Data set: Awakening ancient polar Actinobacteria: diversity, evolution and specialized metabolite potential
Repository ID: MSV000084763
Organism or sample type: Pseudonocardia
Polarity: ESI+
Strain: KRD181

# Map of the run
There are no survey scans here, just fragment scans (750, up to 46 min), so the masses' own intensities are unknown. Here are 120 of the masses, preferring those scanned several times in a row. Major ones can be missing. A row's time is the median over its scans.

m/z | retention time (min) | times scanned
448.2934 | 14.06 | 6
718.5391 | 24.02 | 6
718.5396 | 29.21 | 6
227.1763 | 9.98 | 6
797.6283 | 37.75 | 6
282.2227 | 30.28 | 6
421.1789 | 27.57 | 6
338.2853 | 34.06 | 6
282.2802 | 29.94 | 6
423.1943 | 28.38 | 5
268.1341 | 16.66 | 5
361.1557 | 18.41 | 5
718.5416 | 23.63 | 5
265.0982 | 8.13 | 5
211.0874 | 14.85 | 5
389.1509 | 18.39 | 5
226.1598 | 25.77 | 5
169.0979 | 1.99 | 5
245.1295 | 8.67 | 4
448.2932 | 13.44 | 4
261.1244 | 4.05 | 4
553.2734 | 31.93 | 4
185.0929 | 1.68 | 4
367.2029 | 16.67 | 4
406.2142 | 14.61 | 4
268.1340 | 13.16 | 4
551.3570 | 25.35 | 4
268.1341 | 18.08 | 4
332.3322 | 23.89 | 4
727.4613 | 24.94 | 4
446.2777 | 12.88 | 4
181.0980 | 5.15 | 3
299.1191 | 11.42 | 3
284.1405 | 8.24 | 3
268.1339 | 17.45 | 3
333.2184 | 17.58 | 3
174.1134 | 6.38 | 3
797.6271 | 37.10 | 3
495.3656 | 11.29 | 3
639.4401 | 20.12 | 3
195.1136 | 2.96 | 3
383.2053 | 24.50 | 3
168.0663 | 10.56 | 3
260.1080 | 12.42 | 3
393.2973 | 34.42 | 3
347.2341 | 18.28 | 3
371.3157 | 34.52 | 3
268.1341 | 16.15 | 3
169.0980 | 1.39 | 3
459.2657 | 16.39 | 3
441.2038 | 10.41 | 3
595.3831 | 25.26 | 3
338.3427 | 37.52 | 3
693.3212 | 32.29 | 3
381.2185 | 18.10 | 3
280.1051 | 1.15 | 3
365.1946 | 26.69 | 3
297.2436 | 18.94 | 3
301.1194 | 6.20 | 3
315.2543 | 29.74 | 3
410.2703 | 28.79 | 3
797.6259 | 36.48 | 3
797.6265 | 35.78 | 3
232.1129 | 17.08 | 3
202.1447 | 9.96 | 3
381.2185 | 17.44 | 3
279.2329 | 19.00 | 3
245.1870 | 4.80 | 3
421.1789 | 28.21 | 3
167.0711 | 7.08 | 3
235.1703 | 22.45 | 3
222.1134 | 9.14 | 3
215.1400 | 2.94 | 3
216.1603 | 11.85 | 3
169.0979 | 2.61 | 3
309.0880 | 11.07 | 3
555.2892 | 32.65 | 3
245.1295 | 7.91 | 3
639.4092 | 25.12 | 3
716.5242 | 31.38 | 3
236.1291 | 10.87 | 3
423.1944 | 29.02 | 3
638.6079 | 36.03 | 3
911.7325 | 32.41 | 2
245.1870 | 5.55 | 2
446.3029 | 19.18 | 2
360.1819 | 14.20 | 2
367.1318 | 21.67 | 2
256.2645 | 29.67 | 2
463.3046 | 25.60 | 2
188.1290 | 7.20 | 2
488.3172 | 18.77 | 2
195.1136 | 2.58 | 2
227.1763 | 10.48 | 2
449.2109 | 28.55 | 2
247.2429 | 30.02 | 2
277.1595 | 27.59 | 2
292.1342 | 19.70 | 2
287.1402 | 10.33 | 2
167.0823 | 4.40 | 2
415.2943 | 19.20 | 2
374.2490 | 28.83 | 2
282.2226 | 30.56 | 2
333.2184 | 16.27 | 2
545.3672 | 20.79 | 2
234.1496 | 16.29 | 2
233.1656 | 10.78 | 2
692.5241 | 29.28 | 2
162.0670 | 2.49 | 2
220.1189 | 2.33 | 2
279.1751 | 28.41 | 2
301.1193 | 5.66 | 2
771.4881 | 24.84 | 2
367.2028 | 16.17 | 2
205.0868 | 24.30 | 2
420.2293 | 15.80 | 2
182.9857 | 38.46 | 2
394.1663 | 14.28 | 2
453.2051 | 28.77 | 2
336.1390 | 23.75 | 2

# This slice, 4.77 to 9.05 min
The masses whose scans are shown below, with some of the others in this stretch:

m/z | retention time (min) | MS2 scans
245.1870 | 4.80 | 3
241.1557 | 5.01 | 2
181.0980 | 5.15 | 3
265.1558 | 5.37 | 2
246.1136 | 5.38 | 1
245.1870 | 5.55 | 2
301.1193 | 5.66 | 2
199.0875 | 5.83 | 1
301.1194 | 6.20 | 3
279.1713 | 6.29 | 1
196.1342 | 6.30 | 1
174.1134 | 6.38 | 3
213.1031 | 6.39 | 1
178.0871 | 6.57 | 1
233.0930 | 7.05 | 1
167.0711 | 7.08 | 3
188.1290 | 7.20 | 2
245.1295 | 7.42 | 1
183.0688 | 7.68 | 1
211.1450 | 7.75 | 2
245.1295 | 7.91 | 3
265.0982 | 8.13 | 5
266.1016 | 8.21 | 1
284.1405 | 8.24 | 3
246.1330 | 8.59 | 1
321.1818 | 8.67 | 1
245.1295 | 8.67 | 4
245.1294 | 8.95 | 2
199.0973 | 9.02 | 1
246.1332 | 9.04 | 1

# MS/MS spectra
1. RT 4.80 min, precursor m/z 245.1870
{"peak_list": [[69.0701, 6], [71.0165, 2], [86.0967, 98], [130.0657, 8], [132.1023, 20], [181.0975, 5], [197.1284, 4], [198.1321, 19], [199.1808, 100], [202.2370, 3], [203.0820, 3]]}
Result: [M+H]+ of C12H24N2O3; a weak lead is Isoleucylisoleucine, CCC(C)C(N)C(=O)NC(C(=O)O)C(C)CC or something close to it. Estimated probability 0.50. Class: Carboxylic acids and derivatives.
Fragment ions: 199.1808 C11H23N2O+ (loss of CH2O2) | 197.1284 C10H17N2O2+ | 132.1023 C6H14NO2+ | 130.0657 C9H8N+ | 86.0967 C5H12N+ | 69.0701 C5H9+
Structure candidates for C12H24N2O3 [M+H]+, most likely first: H-Leu-Ile-OH, CCC(C)C(NC(=O)C(N)CC(C)C)C(=O)O, p=7% | Isoleucylisoleucine, CCC(C)C(N)C(=O)NC(C(=O)O)C(C)CC, p=7% | Leucylleucine, CC(C)CC(N)C(=O)NC(CC(C)C)C(=O)O, p=5% | H-Ile-Leu-OH, CCC(C)C(N)C(=O)NC(CC(C)C)C(=O)O, p=4% | not listed, p=77%

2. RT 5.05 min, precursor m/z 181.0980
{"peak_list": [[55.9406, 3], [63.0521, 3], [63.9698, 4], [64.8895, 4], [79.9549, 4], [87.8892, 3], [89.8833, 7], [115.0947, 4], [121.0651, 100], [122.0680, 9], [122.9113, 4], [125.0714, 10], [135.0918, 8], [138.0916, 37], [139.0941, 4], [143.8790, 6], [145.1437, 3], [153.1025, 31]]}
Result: The ion is C9H13N2O2+. Estimated probability 1.00.
Fragment ions: 153.1025 C8H13N2O+ (loss of CO) | 138.0916 C8H12NO+ (loss of HNCO) | 135.0918 C8H11N2+ (loss of CH2O2) | 125.0714 C6H9N2O+ (loss of C3H4O) | 121.0651 C8H9O+ (loss of CH4N2O)

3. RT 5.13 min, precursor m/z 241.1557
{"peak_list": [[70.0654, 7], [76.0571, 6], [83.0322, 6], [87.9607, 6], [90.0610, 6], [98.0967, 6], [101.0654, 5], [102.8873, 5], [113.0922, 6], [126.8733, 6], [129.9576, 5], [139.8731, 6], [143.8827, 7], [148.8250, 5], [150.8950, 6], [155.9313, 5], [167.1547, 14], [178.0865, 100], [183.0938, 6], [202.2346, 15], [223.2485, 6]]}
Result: The ion is C12H21N2O3+. Estimated probability 0.92.
Fragment ions: 178.0865 C10H12NO2+ | 167.1547 C10H19N2+ (loss of C2H2O3) | 98.0967 C6H12N+ | 70.0654 C4H8N+

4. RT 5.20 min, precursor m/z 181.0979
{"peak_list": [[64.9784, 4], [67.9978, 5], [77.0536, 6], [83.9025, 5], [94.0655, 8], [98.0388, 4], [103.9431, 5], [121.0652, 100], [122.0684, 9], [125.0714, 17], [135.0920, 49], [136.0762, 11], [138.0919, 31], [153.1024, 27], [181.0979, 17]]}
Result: The ion is C9H13N2O2+. Estimated probability 1.00.
Fragment ions: 181.0979 C9H13N2O2+ precursor | 153.1024 C8H13N2O+ (loss of CO) | 138.0919 C8H12NO+ (loss of HNCO) | 136.0762 C8H10NO+ (loss of CH3NO) | 135.0920 C8H11N2+ (loss of CH2O2) | 125.0714 C6H9N2O+ (loss of C3H4O) | 121.0652 C8H9O+ (loss of CH4N2O) | 94.0655 C6H8N+ (loss of C3H5NO2)

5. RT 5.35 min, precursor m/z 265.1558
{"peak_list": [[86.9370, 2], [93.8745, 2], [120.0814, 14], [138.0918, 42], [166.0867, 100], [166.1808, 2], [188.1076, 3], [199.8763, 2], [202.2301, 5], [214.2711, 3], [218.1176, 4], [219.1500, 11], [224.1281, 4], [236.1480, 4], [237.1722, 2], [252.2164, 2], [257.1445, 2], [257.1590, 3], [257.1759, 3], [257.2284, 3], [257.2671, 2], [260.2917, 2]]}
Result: The ion is C14H21N2O3+. Estimated probability 0.99.
Fragment ions: 224.1281 C12H18NO3+ (loss of C2H3N) | 219.1500 C13H19N2O+ (loss of CH2O2) | 166.0867 C9H12NO2+ (loss of C5H9NO) | 138.0918 C8H12NO+ | 120.0814 C8H10N+

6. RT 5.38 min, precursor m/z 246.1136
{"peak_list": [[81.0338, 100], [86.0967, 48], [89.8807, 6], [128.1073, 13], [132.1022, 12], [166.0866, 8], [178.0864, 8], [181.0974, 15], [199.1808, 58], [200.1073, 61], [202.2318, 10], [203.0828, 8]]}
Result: Best ion formula, uncertain: C14H16NO3+. Estimated probability 0.87.
Fragment ions: 200.1073 C13H14NO+ (loss of CH2O2) | 178.0864 C10H12NO2+ (loss of C4H4O) | 166.0866 C9H12NO2+ (loss of C5H4O) | 81.0338 C5H5O+

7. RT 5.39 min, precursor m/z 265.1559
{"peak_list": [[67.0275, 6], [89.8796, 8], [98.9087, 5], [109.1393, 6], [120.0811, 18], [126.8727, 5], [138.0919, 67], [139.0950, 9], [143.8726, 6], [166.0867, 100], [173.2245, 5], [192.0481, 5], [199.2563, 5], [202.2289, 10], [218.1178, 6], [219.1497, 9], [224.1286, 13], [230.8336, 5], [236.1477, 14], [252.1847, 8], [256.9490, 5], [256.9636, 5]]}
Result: The ion is C14H21N2O3+. Estimated probability 0.98.
Fragment ions: 224.1286 C12H18NO3+ (loss of C2H3N) | 219.1497 C13H19N2O+ (loss of CH2O2) | 218.1178 C13H16NO2+ (loss of CH5NO) | 166.0867 C9H12NO2+ (loss of C5H9NO) | 138.0919 C8H12NO+ | 120.0811 C8H10N+

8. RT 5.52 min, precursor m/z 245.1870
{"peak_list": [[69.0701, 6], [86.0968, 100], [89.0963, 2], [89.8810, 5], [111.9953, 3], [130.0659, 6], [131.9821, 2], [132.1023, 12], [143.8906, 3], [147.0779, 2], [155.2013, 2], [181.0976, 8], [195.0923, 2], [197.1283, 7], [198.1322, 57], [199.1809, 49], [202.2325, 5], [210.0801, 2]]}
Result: C12H25N2O3+; most likely C12H24N2O3 as [M+H]+. No structure assigned. Estimated probability 0.98.
Fragment ions: 199.1809 C11H23N2O+ (loss of CH2O2) | 197.1283 C10H17N2O2+ | 132.1023 C6H14NO2+ | 130.0659 C9H8N+ | 86.0968 C5H12N+ | 69.0701 C5H9+
Structure candidates for C12H24N2O3 [M+H]+, most likely first: Isoleucylisoleucine, CCC(C)C(N)C(=O)NC(C(=O)O)C(C)CC, p=6% | Leucylleucine, CC(C)CC(N)C(=O)NC(CC(C)C)C(=O)O, p=5% | not listed, p=89%

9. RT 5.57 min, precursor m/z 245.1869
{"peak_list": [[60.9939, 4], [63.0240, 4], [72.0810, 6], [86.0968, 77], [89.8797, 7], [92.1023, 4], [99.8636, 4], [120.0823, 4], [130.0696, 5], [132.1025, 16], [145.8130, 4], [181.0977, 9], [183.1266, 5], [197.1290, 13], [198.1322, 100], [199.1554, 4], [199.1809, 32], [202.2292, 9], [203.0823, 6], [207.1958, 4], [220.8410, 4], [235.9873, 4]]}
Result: C12H25N2O3+; most likely C12H24N2O3 as [M+H]+. No structure assigned. This scan alone may not settle the call. Estimated probability 0.92.
Fragment ions: 199.1809 C11H23N2O+ (loss of CH2O2) | 197.1290 C10H17N2O2+ | 132.1025 C6H14NO2+ | 86.0968 C5H12N+ | 72.0810 C4H10N+
Structure candidates for C12H24N2O3 [M+H]+, most likely first: H-Leu-Ile-OH, CCC(C)C(NC(=O)C(N)CC(C)C)C(=O)O, p=6% | Isoleucylisoleucine, CCC(C)C(N)C(=O)NC(C(=O)O)C(C)CC, p=6% | Leucylleucine, CC(C)CC(N)C(=O)NC(CC(C)C)C(=O)O, p=5% | H-Ile-Leu-OH, CCC(C)C(N)C(=O)NC(CC(C)C)C(=O)O, p=4% | not listed, p=79%

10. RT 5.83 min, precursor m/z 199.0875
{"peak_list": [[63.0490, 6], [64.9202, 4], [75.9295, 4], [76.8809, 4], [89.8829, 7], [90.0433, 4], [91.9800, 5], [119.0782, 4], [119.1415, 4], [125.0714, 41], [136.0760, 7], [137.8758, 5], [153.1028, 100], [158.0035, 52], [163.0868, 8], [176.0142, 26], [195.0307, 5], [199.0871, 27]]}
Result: Formula: undetermined. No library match.

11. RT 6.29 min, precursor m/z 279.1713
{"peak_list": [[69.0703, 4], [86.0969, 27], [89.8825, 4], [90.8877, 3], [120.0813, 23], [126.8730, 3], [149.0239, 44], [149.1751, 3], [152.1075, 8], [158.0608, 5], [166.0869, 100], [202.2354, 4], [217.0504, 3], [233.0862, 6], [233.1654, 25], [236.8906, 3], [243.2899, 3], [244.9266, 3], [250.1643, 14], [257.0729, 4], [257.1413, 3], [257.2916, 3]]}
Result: C15H23N2O3+; most likely C15H22N2O3 as [M+H]+. No structure assigned. Estimated probability 0.98.
Fragment ions: 233.1654 C14H21N2O+ (loss of CH2O2) | 166.0869 C9H12NO2+ | 152.1075 C9H14NO+ | 149.0239 C8H5O3+ | 120.0813 C8H10N+ | 86.0969 C5H12N+
Structure candidates for C15H22N2O3 [M+H]+, most likely first: H-Leu-Phe-OH, CC(C)CC(N)C(=O)NC(Cc1ccccc1)C(=O)O, p=9% | H-Ile-Phe, CCC(C)C(N)C(=O)NC(Cc1ccccc1)C(=O)O, p=6% | not listed, p=85%

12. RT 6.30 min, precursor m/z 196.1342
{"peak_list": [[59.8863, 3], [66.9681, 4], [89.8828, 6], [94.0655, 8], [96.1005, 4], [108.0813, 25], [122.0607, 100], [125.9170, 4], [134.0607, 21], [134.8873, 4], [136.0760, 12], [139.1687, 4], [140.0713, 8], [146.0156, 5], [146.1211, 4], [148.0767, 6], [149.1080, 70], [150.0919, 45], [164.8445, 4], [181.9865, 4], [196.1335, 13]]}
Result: The ion is C11H18NO2+. Estimated probability 1.00.
Fragment ions: 196.1335 C11H18NO2+ precursor | 150.0919 C9H12NO+ (loss of C2H6O) | 148.0767 C9H10NO+ | 140.0713 C7H10NO2+ (loss of C4H8) | 136.0760 C8H10NO+ (loss of C3H8O) | 134.0607 C8H8NO+ | 122.0607 C7H8NO+ (loss of C4H10O) | 108.0813 C7H10N+ (loss of C4H8O2) | 94.0655 C6H8N+

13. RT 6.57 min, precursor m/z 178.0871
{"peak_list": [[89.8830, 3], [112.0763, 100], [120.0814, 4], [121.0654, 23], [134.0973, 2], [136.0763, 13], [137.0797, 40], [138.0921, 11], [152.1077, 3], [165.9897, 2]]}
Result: The ion is C10H12NO2+. Estimated probability 0.93.
Fragment ions: 136.0763 C8H10NO+ (loss of C2H2O) | 121.0654 C8H9O+ (loss of C2H3NO) | 120.0814 C8H10N+ (loss of C2H2O2) | 112.0763 C6H10NO+ (loss of C4H2O)

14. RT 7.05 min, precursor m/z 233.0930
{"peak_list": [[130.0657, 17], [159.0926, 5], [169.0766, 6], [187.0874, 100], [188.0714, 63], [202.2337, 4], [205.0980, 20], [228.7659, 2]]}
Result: [M+H]+ of C12H12N2O3; best candidate, uncertain: O=CNC(Cc1c[nH]c2ccccc12)C(=O)O. Estimated probability 0.55.
Fragment ions: 205.0980 C11H13N2O2+ (loss of CO) | 188.0714 C11H10NO2+ (loss of CH3NO) | 187.0874 C11H11N2O+ (loss of CH2O2) | 169.0766 C11H9N2+ (loss of CH2O2 + H2O) | 159.0926 C10H11N2+ (loss of C2H2O3) | 130.0657 C9H8N+
Structure candidates for C12H12N2O3 [M+H]+, most likely first: O=CNC(Cc1c[nH]c2ccccc12)C(=O)O, p=55% | not listed, p=45%

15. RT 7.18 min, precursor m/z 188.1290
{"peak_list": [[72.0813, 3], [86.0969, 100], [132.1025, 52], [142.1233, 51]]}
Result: C9H18NO3+; most likely C9H17NO3 as [M+H]+. No structure assigned. Estimated probability 0.98.
Fragment ions: 142.1233 C8H16NO+ (loss of CH2O2) | 132.1025 C6H14NO2+ (loss of C3H4O) | 86.0969 C5H12N+
Structure candidates for C9H17NO3 [M+H]+, most likely first: 4-methyl-2-(propanoylamino)pentanoic acid, CCC(=O)NC(CC(C)C)C(=O)O, p=21% | not listed, p=79%

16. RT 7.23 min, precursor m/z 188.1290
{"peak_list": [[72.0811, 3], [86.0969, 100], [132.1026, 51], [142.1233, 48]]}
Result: C9H18NO3+; most likely C9H17NO3 as [M+H]+. No structure assigned. Estimated probability 0.97.
Fragment ions: 142.1233 C8H16NO+ (loss of CH2O2) | 132.1026 C6H14NO2+ (loss of C3H4O) | 86.0969 C5H12N+
Structure candidates for C9H17NO3 [M+H]+, most likely first: 4-methyl-2-(propanoylamino)pentanoic acid, CCC(=O)NC(CC(C)C)C(=O)O, p=21% | not listed, p=79%

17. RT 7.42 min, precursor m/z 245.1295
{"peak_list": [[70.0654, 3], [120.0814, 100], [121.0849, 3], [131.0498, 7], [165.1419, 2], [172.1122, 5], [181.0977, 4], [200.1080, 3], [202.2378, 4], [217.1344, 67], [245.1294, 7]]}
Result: cyclo(L-Phe-D-Pro), O=C1NC(Cc2ccccc2)C(=O)N2CCCC12 or a close isomer (C14H16N2O2, [M+H]+). Estimated probability 0.95.
Fragment ions: 245.1294 C14H17N2O2+ precursor | 217.1344 C13H17N2O+ (loss of CO) | 172.1122 C12H14N+ (loss of C2H3NO2) | 131.0498 C9H7O+ | 120.0814 C8H10N+

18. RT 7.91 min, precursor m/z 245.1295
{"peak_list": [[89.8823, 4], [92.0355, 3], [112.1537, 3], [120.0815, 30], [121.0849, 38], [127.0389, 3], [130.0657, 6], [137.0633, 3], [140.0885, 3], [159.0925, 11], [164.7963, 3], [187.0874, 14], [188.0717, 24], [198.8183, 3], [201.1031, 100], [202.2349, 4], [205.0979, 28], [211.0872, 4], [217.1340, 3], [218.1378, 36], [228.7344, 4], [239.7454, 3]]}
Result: The ion is C14H17N2O2+. Estimated probability 0.99.
Fragment ions: 211.0872 C13H11N2O+ | 205.0979 C11H13N2O2+ (loss of C3H4) | 201.1031 C12H13N2O+ (loss of C2H4O) | 188.0717 C11H10NO2+ (loss of C3H7N) | 187.0874 C11H11N2O+ (loss of C3H6O) | 159.0925 C10H11N2+ (loss of C4H6O2) | 130.0657 C9H8N+ | 120.0815 C8H10N+

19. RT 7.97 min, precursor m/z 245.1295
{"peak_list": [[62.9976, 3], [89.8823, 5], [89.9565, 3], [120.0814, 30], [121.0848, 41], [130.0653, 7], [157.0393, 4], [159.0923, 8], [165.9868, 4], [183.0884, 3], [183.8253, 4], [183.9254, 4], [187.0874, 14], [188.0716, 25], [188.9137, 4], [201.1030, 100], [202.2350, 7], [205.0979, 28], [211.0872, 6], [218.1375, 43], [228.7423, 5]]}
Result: The ion is C14H17N2O2+. Estimated probability 0.99.
Fragment ions: 211.0872 C13H11N2O+ | 205.0979 C11H13N2O2+ (loss of C3H4) | 201.1030 C12H13N2O+ (loss of C2H4O) | 188.0716 C11H10NO2+ (loss of C3H7N) | 187.0874 C11H11N2O+ (loss of C3H6O) | 159.0923 C10H11N2+ (loss of C4H6O2) | 130.0653 C9H8N+ | 120.0814 C8H10N+

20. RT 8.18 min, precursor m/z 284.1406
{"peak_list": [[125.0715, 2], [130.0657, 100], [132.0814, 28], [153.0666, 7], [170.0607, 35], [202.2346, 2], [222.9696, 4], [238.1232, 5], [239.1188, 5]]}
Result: Level 2: cyclo(L-Trp-L-Pro) | C16H17N3O2 | [M+H]+ | O=C1NC(Cc2c[nH]c3ccccc23)C(=O)N2CCCC12.
Fragment ions: 239.1188 C15H15N2O+ (loss of CH3NO) | 170.0607 C11H8NO+ | 153.0666 C7H9N2O2+ (piece *C1NC(=O)C2CCCN2C1=O) | 132.0814 C9H10N+ (piece *Cc1c[nH]c2ccccc12) | 130.0657 C9H8N+ indolylmethyl (quinolinium) | 125.0715 C6H9N2O+

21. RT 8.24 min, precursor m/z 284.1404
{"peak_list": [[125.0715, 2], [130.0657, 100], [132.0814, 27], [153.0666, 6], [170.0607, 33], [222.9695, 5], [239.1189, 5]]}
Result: Neutral formula C16H17N3O2 ([M+H]+); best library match cyclo(L-Trp-L-Pro), SMILES O=C1NC(Cc2c[nH]c3ccccc23)C(=O)N2CCCC12.
Fragment ions: 239.1189 C15H15N2O+ (loss of CH3NO) | 170.0607 C11H8NO+ | 153.0666 C7H9N2O2+ (piece *C1NC(=O)C2CCCN2C1=O) | 132.0814 C9H10N+ (piece *Cc1c[nH]c2ccccc12) | 130.0657 C9H8N+ indolylmethyl (quinolinium) | 125.0715 C6H9N2O+

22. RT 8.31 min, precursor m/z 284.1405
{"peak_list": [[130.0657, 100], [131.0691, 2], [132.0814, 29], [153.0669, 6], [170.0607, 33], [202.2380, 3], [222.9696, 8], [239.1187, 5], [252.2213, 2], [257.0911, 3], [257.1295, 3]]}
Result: Tentative: cyclo(L-Trp-L-Pro) (C16H17N3O2, [M+H]+), C(c1c[nH]c2ccccc12)C1NC(=O)C2CCCN2C1=O, or a close isomer.
Fragment ions: 239.1187 C15H15N2O+ (loss of CH3NO) | 170.0607 C11H8NO+ | 153.0669 C7H9N2O2+ | 132.0814 C9H10N+ | 130.0657 C9H8N+

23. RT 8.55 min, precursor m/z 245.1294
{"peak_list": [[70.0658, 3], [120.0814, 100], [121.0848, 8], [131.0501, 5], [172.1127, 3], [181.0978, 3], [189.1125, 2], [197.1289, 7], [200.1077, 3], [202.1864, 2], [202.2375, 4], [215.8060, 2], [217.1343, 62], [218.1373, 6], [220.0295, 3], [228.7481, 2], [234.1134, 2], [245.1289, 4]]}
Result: cyclo(L-Phe-D-Pro), O=C1NC(Cc2ccccc2)C(=O)N2CCCC12 or a close isomer (C14H16N2O2, [M+H]+). Estimated probability 0.94. Class: Carboxylic acids and derivatives.
Fragment ions: 245.1289 C14H17N2O2+ precursor | 217.1343 C13H17N2O+ (loss of CO) | 131.0501 C9H7O+ | 120.0814 C8H10N+

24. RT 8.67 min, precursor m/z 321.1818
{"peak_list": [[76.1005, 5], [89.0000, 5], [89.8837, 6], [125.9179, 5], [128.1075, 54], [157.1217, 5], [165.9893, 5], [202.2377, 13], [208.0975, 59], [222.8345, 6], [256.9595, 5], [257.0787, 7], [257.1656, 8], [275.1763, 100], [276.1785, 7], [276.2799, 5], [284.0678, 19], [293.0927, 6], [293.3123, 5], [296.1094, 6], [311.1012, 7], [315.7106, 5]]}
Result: Losses from the precursor: CH2O2 to 275.1763. Ranked ion formulas (unconfirmed): C17H25N2O4+ 0.66. The first would be C17H24N2O4 as [M+H]+. If C17H25N2O4+: peaks explained: 275.1763 C16H23N2O2+, 257.1656 C16H21N2O+, 208.0975 C11H14NO3+, 157.1217 C9H17O2+, 128.1075 C7H14NO+. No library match.

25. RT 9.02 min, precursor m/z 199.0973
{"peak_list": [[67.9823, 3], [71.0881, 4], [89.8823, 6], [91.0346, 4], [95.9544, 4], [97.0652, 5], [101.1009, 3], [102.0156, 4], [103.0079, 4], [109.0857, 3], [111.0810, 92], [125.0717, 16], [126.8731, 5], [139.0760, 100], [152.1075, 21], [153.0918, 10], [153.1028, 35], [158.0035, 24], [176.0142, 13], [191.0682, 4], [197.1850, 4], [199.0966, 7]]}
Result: Best ion formula, uncertain: C10H15O4+. This spectrum alone may not be enough to confirm it. Estimated probability 0.84.
Fragment ions: 199.0966 C10H15O4+ precursor | 153.0918 C9H13O2+ (loss of CH2O2) | 139.0760 C8H11O2+ (loss of C2H4O2) | 111.0810 C7H11O+ (loss of C3H4O3) | 97.0652 C6H9O+

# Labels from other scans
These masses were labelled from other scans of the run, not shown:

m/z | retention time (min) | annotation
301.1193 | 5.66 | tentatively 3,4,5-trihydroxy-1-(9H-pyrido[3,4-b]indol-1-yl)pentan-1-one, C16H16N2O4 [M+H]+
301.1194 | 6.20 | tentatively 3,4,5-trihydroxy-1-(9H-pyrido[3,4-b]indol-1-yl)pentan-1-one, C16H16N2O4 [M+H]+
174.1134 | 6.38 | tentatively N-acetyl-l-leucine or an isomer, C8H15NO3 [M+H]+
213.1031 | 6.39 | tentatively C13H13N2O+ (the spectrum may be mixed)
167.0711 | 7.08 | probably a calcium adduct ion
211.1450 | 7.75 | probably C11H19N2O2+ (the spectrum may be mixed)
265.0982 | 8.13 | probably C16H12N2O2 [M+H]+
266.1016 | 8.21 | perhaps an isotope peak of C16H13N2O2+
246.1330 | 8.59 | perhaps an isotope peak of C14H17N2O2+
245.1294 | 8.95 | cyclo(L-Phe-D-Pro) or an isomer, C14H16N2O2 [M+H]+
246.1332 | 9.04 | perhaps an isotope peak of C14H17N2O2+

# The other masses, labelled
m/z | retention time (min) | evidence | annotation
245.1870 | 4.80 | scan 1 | tentatively Isoleucylisoleucine or an isomer, C12H24N2O3 [M+H]+
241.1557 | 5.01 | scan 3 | C12H21N2O3+
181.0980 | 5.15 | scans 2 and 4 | C9H13N2O2+
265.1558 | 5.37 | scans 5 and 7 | C14H21N2O3+
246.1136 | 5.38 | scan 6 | tentatively C14H16NO3+
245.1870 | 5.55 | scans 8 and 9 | probably C12H24N2O3 [M+H]+
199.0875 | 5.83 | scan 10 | unknown
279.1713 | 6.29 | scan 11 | probably C15H22N2O3 [M+H]+
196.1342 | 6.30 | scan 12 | C11H18NO2+
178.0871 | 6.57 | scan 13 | C10H12NO2+
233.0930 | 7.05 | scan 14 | tentatively O=CNC(Cc1c[nH]c2ccccc12)C(=O)O, C12H12N2O3 [M+H]+
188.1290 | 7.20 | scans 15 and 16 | probably C9H17NO3 [M+H]+
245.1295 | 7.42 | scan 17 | cyclo(L-Phe-D-Pro) or an isomer, C14H16N2O2 [M+H]+
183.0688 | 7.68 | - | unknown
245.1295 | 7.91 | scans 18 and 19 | C14H17N2O2+
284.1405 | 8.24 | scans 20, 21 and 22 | putatively cyclo(L-Trp-L-Pro), C16H17N3O2 [M+H]+
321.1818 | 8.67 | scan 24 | unknown
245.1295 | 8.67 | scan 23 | cyclo(L-Phe-D-Pro) or an isomer, C14H16N2O2 [M+H]+
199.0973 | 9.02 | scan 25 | tentatively C10H15O4+